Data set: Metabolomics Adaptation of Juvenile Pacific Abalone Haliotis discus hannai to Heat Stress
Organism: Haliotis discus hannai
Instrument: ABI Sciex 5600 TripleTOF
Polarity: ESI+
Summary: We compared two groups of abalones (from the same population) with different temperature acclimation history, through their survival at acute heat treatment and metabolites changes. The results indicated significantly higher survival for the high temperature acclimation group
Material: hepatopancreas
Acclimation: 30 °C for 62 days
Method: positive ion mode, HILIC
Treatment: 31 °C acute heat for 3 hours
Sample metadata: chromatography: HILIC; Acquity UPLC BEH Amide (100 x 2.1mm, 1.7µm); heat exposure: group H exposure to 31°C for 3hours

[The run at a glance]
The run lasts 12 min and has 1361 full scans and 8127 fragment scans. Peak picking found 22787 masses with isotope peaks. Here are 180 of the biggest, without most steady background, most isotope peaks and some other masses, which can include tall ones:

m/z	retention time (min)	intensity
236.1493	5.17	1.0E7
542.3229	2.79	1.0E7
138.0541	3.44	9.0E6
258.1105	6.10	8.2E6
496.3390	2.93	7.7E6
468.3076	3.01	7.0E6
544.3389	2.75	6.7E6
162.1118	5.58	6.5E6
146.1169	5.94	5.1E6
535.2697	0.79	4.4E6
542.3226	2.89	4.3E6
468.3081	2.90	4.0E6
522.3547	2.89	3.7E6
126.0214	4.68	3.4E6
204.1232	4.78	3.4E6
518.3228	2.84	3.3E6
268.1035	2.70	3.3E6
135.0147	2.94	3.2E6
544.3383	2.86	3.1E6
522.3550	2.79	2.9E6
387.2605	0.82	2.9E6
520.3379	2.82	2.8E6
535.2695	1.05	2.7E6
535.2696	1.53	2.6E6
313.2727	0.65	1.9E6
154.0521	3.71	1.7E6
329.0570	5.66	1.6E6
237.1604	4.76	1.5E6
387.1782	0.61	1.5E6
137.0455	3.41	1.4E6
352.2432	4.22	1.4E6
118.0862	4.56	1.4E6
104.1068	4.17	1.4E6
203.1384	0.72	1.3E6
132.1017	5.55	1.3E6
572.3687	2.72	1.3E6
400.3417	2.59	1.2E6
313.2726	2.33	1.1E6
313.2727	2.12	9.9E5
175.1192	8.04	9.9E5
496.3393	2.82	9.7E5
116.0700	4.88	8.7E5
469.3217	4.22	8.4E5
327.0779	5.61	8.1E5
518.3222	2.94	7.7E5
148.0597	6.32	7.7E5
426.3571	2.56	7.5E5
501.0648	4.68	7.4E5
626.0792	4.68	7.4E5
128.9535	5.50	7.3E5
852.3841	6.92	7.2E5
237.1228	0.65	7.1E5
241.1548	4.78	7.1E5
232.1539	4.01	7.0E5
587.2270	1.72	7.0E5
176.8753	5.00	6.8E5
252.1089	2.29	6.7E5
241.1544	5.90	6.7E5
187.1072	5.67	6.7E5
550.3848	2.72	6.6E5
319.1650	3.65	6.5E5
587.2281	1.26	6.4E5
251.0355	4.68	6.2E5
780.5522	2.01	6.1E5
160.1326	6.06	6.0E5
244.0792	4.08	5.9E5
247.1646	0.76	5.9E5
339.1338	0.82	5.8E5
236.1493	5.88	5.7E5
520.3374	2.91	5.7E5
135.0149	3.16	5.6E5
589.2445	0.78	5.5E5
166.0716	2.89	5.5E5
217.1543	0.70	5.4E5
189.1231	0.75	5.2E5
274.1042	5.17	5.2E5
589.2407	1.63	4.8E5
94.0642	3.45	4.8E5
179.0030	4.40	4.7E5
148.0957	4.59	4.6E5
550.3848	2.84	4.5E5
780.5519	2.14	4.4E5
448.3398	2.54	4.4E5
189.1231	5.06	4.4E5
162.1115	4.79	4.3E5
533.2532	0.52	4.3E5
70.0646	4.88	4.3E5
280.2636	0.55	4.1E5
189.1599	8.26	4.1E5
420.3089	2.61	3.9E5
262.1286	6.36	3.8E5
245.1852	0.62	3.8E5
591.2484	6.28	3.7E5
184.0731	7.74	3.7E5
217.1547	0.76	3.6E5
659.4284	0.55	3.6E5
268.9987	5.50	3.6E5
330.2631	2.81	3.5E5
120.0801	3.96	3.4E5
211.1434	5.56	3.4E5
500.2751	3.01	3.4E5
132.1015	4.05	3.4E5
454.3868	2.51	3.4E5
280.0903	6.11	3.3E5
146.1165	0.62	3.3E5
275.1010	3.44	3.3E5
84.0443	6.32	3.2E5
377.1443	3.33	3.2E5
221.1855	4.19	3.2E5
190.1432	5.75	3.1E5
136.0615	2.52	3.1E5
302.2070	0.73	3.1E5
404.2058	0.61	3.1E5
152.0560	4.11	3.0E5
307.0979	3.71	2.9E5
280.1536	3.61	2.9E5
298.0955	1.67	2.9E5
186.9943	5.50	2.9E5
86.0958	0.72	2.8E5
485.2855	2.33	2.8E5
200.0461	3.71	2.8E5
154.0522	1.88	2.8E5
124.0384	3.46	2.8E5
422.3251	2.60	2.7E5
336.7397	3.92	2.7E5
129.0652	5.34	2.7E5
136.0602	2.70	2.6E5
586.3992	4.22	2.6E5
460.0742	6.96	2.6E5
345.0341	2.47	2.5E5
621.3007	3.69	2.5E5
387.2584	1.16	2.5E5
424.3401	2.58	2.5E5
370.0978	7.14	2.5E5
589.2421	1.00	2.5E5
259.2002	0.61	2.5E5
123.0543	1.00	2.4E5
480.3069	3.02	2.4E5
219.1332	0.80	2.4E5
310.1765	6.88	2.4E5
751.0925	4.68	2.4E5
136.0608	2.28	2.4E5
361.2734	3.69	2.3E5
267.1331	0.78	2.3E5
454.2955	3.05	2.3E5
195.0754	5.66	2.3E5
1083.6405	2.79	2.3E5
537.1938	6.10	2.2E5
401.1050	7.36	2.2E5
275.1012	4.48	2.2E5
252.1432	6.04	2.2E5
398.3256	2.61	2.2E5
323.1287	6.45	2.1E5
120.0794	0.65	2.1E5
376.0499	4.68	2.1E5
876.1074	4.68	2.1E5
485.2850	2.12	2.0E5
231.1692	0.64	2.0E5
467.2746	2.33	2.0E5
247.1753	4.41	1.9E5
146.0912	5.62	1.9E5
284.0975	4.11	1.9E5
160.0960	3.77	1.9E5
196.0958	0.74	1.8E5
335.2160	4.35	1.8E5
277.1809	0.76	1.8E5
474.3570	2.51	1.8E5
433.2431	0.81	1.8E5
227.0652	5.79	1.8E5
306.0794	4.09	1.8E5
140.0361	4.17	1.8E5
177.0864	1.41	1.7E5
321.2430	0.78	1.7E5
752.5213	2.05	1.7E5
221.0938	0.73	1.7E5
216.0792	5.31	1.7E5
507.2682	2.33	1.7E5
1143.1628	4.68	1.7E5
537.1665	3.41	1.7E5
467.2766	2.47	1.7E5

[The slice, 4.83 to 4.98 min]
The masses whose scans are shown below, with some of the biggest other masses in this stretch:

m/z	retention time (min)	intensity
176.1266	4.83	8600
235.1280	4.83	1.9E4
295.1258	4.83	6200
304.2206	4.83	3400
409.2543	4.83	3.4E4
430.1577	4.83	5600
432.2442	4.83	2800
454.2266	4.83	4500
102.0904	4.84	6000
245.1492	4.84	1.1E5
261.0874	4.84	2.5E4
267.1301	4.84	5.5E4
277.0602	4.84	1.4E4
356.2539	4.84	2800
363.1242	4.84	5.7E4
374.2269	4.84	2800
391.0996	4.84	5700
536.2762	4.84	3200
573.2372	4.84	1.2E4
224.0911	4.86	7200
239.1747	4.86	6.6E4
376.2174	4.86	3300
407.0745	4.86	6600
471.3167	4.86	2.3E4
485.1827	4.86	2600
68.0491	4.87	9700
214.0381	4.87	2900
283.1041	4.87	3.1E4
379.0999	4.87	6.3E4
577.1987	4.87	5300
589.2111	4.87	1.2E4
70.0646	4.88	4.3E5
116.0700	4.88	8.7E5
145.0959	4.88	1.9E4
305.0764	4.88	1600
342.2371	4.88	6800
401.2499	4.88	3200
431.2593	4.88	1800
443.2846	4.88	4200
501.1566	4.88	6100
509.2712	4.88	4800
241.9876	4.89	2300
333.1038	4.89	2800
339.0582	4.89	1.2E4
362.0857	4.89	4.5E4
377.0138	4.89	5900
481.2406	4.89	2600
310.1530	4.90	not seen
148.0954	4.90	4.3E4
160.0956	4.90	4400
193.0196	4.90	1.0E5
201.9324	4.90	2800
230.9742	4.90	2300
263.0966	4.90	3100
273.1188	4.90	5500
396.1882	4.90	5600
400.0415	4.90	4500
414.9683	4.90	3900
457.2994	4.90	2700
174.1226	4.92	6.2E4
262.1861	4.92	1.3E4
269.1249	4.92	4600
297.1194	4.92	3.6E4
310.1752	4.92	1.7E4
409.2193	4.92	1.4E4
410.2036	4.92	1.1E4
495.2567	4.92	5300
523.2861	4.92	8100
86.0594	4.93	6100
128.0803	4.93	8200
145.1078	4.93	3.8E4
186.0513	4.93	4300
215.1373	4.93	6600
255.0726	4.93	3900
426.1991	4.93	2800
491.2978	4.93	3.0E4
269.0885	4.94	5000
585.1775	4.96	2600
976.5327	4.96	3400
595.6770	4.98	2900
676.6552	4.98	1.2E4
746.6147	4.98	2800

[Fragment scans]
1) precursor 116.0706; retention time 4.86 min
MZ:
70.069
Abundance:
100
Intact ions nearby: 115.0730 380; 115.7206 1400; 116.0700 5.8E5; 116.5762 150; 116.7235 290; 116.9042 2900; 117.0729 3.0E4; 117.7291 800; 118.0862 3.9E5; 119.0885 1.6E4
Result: Ion formula C5H10NO2+; adduct and structure open.

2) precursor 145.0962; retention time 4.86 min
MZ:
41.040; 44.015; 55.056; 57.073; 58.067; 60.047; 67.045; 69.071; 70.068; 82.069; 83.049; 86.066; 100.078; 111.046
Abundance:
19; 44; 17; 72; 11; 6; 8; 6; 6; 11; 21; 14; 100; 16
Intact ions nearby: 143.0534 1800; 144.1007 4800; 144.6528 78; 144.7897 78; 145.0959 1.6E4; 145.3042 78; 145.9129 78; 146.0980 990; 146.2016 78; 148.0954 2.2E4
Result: Tentatively Adipamide, NC(=O)CCCCC(N)=O or a related isomer (C6H12N2O2, [M+H]+).
Candidates for C6H12N2O2 [M+H]+, with the chance of each: Adipamide, NC(=O)CCCCC(N)=O (47%); 6-hydroxyiminohexanamide, NC(=O)CCCCC=NO (3%); something else (50%)
Annotated peaks: 41.040 C3H5+; 44.015 CH2NO+; 55.056 C4H7+ (C2H6N2O2 lost); 58.067 C3H8N+ (C3H5NO2 lost); 69.071 C5H9+ (CH4N2O2 lost); 83.049 C5H7O+ (CH6N2O lost); 100.078 C5H10NO+ (CH3NO lost)

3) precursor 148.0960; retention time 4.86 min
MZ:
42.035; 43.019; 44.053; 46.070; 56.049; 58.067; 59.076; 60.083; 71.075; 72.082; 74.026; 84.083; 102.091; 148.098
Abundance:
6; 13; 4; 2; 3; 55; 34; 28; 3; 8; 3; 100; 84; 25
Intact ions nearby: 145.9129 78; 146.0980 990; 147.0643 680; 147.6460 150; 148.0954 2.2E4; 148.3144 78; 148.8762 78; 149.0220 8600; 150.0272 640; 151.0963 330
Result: Ion formula C6H14NO3+; adduct and structure open. Class: Carboxylic acids and derivatives.
Annotated peaks: 42.035 C2H4N+; 43.019 C2H3O+; 58.067 C3H8N+ (C3H6O3 lost); 72.082 C4H10N+ (C2H4O3 lost); 84.083 C5H10N+ (CH2O2 + H2O lost); 102.091 C5H12NO+ (CH2O2 lost); 148.098 C6H14NO3+ (precursor)

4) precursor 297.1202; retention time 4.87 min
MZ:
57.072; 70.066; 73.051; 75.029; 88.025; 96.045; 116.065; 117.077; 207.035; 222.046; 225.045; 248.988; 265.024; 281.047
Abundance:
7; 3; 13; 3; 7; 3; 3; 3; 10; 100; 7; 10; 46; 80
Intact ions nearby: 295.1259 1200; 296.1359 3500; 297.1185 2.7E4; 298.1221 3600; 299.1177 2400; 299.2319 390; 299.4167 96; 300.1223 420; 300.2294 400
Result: Ion formula C12H22KN2O4+; adduct and structure open. Another ion of the same compound would help confirm this. Much of the strong signal is not assigned to this ion.

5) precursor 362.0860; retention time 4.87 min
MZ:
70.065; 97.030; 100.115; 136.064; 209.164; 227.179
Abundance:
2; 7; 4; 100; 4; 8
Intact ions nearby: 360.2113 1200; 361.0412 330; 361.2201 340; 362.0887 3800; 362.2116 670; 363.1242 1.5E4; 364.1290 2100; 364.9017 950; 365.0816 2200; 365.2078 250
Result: Ion C11H17N5O7P+, likely [M+H]+ of C11H16N5O7P; structure open.
Annotated peaks: 97.030 C5H5O2+

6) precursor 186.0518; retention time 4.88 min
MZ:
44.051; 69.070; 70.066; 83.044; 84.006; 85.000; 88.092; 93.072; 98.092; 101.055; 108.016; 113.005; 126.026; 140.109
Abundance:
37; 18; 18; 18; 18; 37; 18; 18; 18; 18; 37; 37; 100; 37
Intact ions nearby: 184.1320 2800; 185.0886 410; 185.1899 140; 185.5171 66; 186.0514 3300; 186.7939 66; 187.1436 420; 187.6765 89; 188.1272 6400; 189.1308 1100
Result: Ion formula C6H13KNO3+; adduct and structure open. Another ion of the same compound would help confirm this. Much of the strong signal is not assigned to this ion.

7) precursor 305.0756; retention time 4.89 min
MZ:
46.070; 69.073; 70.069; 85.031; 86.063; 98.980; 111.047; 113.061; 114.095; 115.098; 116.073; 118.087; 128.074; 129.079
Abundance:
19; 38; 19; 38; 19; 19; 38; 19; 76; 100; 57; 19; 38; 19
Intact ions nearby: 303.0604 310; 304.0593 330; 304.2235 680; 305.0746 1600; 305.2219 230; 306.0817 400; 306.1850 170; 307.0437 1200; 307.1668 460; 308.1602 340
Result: Fragments with one fitting formula: 118.087 C5H12NO2+, 116.073 C5H10NO2+.

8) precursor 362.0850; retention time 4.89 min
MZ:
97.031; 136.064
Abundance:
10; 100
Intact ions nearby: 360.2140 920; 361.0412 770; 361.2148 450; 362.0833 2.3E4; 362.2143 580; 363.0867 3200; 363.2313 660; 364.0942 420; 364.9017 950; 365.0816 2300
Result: Ion C11H17N5O7P+, likely [M+H]+ of C11H16N5O7P; structure open.
Candidates for C11H16N5O7P [M+H]+, with the chance of each: COP(=O)(O)OCC1OC(n2cnc3c(N)ncnc32)C(O)C1O (42%); something else (58%)

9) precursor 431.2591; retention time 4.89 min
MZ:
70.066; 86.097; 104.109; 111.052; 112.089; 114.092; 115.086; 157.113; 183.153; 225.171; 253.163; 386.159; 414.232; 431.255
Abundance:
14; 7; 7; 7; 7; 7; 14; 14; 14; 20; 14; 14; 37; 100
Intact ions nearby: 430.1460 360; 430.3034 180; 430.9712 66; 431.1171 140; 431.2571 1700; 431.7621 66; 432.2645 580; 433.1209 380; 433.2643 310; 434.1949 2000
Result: Fragments with one fitting formula: 115.086 C5H11N2O+, 104.109 C5H14NO+, 86.097 C5H12N+, 70.066 C4H8N+. Commonly read as 104.109 (choline), 86.097 (leucine or isoleucine immonium), 70.066 (proline immonium), though other structures fit.

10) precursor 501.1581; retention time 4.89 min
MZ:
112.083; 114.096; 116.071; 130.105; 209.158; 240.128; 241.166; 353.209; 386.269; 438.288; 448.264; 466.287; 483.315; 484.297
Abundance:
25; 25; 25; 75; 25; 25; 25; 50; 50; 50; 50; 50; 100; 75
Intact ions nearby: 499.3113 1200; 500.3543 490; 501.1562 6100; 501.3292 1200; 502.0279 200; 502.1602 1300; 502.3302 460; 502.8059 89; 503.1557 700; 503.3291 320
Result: Fragments with one fitting formula: 116.071 C5H10NO2+.

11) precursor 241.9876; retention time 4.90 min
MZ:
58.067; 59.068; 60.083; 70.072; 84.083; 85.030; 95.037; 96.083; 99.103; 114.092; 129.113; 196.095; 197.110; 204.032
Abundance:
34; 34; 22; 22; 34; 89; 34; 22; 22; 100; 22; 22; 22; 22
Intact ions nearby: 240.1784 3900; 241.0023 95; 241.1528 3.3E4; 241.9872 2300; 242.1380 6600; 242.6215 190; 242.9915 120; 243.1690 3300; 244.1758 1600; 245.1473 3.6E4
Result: No annotation. The spectrum may be mixed.

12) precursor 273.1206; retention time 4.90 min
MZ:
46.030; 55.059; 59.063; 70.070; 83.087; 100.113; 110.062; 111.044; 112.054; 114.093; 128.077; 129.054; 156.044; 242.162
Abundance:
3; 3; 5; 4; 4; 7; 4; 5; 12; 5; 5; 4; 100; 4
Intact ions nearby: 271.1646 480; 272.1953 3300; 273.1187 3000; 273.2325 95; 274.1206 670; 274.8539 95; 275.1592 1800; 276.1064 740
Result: Fragments with one fitting formula: 114.093 C6H12NO+, 100.113 C6H14N+.

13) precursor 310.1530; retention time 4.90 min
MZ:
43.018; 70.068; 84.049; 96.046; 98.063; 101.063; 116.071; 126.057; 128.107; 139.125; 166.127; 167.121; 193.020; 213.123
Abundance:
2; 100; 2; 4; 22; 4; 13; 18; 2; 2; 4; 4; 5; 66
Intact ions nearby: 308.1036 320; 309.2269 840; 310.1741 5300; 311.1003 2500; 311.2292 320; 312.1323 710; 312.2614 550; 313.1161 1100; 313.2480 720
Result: Fragments with one fitting formula: 126.057 C6H8NO2+, 116.071 C5H10NO2+.

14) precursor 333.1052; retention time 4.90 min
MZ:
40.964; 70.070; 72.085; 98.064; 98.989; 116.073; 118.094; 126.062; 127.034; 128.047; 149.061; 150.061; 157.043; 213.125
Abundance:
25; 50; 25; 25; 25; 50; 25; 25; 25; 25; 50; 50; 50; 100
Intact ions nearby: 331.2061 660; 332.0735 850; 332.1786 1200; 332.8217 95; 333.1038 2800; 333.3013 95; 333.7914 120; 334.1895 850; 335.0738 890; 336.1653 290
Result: Fragments with one fitting formula: 116.073 C5H10NO2+.

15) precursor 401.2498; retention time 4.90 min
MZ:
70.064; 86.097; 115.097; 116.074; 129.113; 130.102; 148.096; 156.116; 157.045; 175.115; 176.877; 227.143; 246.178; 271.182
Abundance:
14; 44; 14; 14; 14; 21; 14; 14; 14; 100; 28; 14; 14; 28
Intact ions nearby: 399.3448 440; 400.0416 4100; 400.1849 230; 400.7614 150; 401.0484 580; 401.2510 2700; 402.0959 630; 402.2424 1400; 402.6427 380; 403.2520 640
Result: Fragments with one fitting formula: 129.113 C5H13N4+, 86.097 C5H12N+, 70.064 C4H8N+. Commonly read as 86.097 (leucine or isoleucine immonium), though other structures fit.

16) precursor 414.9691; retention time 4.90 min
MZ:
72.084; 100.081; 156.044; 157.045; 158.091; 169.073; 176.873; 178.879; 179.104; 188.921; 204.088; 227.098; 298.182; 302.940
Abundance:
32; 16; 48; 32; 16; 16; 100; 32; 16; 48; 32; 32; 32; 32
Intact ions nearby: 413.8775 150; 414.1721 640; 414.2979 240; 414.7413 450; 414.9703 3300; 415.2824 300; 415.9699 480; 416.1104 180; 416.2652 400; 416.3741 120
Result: No annotation.

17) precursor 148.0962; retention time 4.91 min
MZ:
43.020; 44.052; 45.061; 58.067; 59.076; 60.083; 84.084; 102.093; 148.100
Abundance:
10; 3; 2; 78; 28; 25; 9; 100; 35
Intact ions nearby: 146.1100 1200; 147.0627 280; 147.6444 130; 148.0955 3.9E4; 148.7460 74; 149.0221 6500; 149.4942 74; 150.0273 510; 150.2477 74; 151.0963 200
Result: Ion formula C6H14NO3+; adduct and structure open. Class: Carboxylic acids and derivatives. This scan alone may not settle the call.
Annotated peaks: 58.067 C3H8N+ (C3H6O3 lost); 102.093 C5H12NO+ (CH2O2 lost); 148.100 C6H14NO3+ (precursor)

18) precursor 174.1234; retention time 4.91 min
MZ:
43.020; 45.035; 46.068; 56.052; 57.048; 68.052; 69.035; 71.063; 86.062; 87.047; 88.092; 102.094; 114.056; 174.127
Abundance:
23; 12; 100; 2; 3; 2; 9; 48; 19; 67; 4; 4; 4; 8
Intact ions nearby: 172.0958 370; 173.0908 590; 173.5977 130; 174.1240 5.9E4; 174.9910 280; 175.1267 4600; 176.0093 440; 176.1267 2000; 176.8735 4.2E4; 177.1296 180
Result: Fragments with one fitting formula: 69.035 C4H5O+, 45.035 C2H5O+.

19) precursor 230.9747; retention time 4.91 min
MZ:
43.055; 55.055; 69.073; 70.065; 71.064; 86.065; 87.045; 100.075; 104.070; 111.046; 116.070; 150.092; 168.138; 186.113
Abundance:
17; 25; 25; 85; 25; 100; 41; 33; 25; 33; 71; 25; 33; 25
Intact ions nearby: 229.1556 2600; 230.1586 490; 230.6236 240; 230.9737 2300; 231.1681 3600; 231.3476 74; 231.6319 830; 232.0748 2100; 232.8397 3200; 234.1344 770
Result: Unknown. The spectrum may be mixed.

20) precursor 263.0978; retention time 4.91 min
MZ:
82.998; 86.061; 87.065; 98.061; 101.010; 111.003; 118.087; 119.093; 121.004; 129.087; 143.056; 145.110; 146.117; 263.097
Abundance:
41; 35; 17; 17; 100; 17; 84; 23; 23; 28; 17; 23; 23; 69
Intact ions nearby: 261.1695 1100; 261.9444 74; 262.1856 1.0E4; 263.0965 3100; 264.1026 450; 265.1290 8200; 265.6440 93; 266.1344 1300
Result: Ranked ion formulas (unconfirmed): C8H15N4O6+ 0.28.

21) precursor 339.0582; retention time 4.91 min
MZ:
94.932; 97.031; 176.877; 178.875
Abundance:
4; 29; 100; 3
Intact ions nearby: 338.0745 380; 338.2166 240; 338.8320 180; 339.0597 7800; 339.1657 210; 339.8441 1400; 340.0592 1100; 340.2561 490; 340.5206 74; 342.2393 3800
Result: Reads as inorganic or metal-containing ion.

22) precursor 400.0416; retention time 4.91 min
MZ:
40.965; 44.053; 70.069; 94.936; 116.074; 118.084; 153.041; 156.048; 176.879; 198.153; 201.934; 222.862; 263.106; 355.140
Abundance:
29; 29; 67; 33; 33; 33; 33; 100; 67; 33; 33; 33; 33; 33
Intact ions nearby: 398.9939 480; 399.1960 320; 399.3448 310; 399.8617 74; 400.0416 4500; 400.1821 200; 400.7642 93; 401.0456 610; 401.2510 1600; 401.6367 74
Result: Elutes with scan 5, and the two masses fit one molecule, C11H16N5O7P, as [M+H]+ there and [M+K]+ here. That would make the ion C11H16KN5O7P+.

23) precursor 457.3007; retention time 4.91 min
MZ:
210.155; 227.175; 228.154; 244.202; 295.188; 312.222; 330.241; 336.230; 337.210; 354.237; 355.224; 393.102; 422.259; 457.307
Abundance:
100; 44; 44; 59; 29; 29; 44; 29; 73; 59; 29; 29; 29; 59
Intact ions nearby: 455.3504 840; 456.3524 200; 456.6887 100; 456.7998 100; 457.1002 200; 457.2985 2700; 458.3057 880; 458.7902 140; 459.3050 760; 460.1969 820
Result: Unknown.

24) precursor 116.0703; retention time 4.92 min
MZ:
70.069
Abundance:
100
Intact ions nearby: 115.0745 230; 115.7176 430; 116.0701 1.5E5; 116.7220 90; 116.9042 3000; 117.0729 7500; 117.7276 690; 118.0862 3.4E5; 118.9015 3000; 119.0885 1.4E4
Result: Ion formula C5H10NO2+; adduct and structure open. Much of the strong signal is not assigned to this ion.

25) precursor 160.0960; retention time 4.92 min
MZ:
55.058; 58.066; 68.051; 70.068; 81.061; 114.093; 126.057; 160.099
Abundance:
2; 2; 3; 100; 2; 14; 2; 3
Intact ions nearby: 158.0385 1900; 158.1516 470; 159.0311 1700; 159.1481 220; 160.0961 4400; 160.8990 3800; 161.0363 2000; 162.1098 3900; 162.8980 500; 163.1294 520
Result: Ion formula probably C7H14NO3+. This spectrum alone may not be enough to confirm it. Much of the strong signal is not assigned to this ion.

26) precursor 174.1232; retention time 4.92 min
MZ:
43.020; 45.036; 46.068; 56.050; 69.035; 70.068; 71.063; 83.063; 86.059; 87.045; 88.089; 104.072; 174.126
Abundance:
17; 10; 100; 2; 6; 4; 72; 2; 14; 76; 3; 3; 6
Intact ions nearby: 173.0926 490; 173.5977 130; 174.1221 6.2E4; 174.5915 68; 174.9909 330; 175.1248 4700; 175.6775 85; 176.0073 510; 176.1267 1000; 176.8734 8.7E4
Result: Fragments with one fitting formula: 87.045 C4H7O2+, 86.059 C4H8NO+.

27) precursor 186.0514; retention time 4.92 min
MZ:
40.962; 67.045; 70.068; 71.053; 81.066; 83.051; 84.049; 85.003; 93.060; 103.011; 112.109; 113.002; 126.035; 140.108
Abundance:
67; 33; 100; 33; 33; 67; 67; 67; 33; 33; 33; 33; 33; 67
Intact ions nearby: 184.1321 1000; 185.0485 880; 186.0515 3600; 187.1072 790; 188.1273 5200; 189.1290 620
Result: Ion formula probably C6H13KNO3+. Another ion of the same compound would help confirm this. Much of the strong signal is not assigned to this ion.

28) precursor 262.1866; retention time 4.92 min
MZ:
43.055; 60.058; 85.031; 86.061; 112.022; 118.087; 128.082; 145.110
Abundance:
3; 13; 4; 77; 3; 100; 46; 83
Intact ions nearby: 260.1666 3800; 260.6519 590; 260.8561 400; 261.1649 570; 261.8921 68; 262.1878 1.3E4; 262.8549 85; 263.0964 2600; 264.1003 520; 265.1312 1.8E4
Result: Fragments with one fitting formula: 118.087 C5H12NO2+, 86.061 C4H8NO+.

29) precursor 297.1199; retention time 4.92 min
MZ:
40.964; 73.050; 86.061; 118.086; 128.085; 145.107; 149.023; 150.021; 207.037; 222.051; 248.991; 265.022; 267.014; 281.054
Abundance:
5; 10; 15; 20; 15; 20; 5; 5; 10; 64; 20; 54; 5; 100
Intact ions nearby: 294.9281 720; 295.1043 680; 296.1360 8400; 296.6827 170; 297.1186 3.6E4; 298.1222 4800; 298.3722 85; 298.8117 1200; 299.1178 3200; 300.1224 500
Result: Fragments with one fitting formula: 118.086 C5H12NO2+, 86.061 C4H8NO+.

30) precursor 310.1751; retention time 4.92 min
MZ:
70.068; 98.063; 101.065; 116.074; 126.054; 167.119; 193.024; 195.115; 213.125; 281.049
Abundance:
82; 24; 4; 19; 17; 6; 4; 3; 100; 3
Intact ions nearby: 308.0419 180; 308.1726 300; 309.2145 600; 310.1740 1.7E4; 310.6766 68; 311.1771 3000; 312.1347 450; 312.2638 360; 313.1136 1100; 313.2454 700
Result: Ion formula probably C15H24N3O4+. This spectrum alone may not be enough to confirm it. Much of the strong signal is not assigned to this ion.

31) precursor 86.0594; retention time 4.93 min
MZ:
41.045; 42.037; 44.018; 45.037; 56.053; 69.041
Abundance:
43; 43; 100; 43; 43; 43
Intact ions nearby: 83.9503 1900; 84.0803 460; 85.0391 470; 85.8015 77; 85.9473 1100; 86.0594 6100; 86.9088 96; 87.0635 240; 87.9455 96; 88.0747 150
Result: Ion formula probably C4H8NO+. Possibly formed in the source. Much of the strong signal is not assigned to this ion.

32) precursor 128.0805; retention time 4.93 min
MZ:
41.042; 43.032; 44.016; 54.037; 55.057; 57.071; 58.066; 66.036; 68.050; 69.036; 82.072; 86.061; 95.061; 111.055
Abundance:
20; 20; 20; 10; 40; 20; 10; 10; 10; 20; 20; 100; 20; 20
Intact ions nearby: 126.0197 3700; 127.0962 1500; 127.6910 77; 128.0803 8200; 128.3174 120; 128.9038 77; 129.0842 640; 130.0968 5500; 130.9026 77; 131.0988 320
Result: Ion formula probably C5H10N3O+.

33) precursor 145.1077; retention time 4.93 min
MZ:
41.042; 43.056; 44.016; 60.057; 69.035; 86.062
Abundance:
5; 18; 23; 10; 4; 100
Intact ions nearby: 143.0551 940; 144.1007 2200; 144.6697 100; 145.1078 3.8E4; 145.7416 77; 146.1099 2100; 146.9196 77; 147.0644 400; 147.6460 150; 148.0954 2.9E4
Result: [M+H]+ of C5H12N4O, probably 4-guanidinobutanamide, NC(=O)CCCN=C(N)N.
Candidates for C5H12N4O [M+H]+, with the chance of each: 4-guanidinobutanamide, NC(=O)CCCN=C(N)N (77%); something else (23%)
Annotated peaks: 86.062 C4H8NO+ (piece *CCCC(N)=O)

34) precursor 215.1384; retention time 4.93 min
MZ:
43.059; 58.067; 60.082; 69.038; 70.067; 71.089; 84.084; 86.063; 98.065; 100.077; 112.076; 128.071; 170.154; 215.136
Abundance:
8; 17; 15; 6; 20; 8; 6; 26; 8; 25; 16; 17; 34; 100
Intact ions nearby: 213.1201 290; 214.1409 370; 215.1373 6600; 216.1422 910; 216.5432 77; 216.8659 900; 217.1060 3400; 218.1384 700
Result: Fragments with one fitting formula: 70.067 C4H8N+, 60.082 C3H10N+, 58.067 C3H8N+. Commonly read as 70.067 (proline immonium), though other structures fit.

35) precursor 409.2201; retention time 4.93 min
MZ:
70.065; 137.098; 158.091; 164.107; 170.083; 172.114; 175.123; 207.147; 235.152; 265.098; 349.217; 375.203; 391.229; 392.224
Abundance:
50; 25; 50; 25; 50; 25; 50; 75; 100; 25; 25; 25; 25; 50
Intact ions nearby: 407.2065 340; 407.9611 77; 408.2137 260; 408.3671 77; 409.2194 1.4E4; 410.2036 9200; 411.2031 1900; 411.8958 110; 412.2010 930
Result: Fragments with one fitting formula: 172.114 C12H14N+, 137.098 C9H13O+, 70.065 C4H8N+. Commonly read as 70.065 (proline immonium), though other structures fit.

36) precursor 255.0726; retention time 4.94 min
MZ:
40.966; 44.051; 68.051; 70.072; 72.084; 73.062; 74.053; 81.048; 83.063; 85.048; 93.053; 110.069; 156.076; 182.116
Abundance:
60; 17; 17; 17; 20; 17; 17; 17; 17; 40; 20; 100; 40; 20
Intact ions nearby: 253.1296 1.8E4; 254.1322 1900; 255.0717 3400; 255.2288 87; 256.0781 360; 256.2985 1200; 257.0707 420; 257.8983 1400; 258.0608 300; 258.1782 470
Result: Fragments with one fitting formula: 68.051 C4H6N+, 44.051 C2H6N+.

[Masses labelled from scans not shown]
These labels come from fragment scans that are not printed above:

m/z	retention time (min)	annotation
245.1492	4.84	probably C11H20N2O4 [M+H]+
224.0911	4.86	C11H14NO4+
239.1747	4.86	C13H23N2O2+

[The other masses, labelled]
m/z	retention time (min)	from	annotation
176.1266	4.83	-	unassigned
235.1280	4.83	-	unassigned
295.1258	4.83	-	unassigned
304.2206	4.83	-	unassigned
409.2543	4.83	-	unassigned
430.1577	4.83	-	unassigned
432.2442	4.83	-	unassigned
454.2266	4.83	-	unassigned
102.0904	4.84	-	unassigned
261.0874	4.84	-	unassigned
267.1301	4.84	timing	probably [M+Na]+ of the molecule that gives 245.1492 (C11H20N2O4)
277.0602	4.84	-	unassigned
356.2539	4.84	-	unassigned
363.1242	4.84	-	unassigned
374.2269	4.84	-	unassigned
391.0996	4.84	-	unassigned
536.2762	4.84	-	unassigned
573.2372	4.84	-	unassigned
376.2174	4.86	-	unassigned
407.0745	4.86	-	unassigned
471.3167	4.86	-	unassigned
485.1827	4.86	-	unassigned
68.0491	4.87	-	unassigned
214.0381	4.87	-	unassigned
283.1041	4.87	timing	probably [M+K]+ of the molecule that gives 245.1492 (C11H20N2O4)
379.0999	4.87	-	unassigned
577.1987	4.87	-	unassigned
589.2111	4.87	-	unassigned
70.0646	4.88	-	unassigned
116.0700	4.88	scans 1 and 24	probably C5H10NO2+
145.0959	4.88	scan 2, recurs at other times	tentatively Adipamide or an isomer, C6H12N2O2 [M+H]+ (perhaps background, or a peak's tail)
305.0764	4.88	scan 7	unassigned
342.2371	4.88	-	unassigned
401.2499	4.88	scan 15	unassigned
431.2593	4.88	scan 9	unassigned
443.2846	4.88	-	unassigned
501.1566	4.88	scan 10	unassigned
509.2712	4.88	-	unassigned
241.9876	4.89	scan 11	unassigned
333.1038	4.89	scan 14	unassigned
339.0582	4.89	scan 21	probably an inorganic or metal-containing ion
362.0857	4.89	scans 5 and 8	probably C11H16N5O7P [M+H]+
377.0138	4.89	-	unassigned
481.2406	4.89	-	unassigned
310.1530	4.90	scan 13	unassigned
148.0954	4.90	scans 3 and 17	C6H14NO3+
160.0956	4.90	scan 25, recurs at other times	tentatively C7H14NO3+ (the spectrum may be mixed) (perhaps background, or a peak's tail)
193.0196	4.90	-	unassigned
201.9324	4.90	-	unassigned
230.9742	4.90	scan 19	unassigned
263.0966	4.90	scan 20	unassigned
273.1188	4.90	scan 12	unassigned
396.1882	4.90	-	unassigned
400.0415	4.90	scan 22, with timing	probably [M+K]+ of the molecule that gives 362.0857 (C11H16N5O7P)
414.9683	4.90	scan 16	unassigned
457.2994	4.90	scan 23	unassigned
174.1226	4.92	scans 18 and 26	unassigned
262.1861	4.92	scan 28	unassigned
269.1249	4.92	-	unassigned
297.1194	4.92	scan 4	probably C12H22KN2O4+ (the spectrum may be mixed)
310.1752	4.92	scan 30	tentatively C15H24N3O4+ (the spectrum may be mixed)
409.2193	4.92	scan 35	unassigned
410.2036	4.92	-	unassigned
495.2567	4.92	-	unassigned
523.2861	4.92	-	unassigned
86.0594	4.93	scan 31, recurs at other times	tentatively C4H8NO+ (the spectrum may be mixed) (perhaps background, or a peak's tail)
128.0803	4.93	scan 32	tentatively C5H10N3O+
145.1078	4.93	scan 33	likely 4-guanidinobutanamide, C5H12N4O [M+H]+
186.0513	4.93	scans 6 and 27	probably C6H13KNO3+ (the spectrum may be mixed)
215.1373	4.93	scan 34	unassigned
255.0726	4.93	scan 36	unassigned
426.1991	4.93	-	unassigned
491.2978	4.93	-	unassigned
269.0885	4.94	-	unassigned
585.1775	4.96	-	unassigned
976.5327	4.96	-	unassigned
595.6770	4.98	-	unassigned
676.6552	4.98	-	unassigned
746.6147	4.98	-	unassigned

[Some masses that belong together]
- At 4.84 min, 3 masses probably come from one molecule, C11H20N2O4: 245.1492 [M+H]+, 267.1301 [M+Na]+ and 283.1041 [M+K]+.
- At 4.89 min, 2 masses probably come from one molecule, C11H16N5O7P: 362.0857 [M+H]+ and 400.0415 [M+K]+.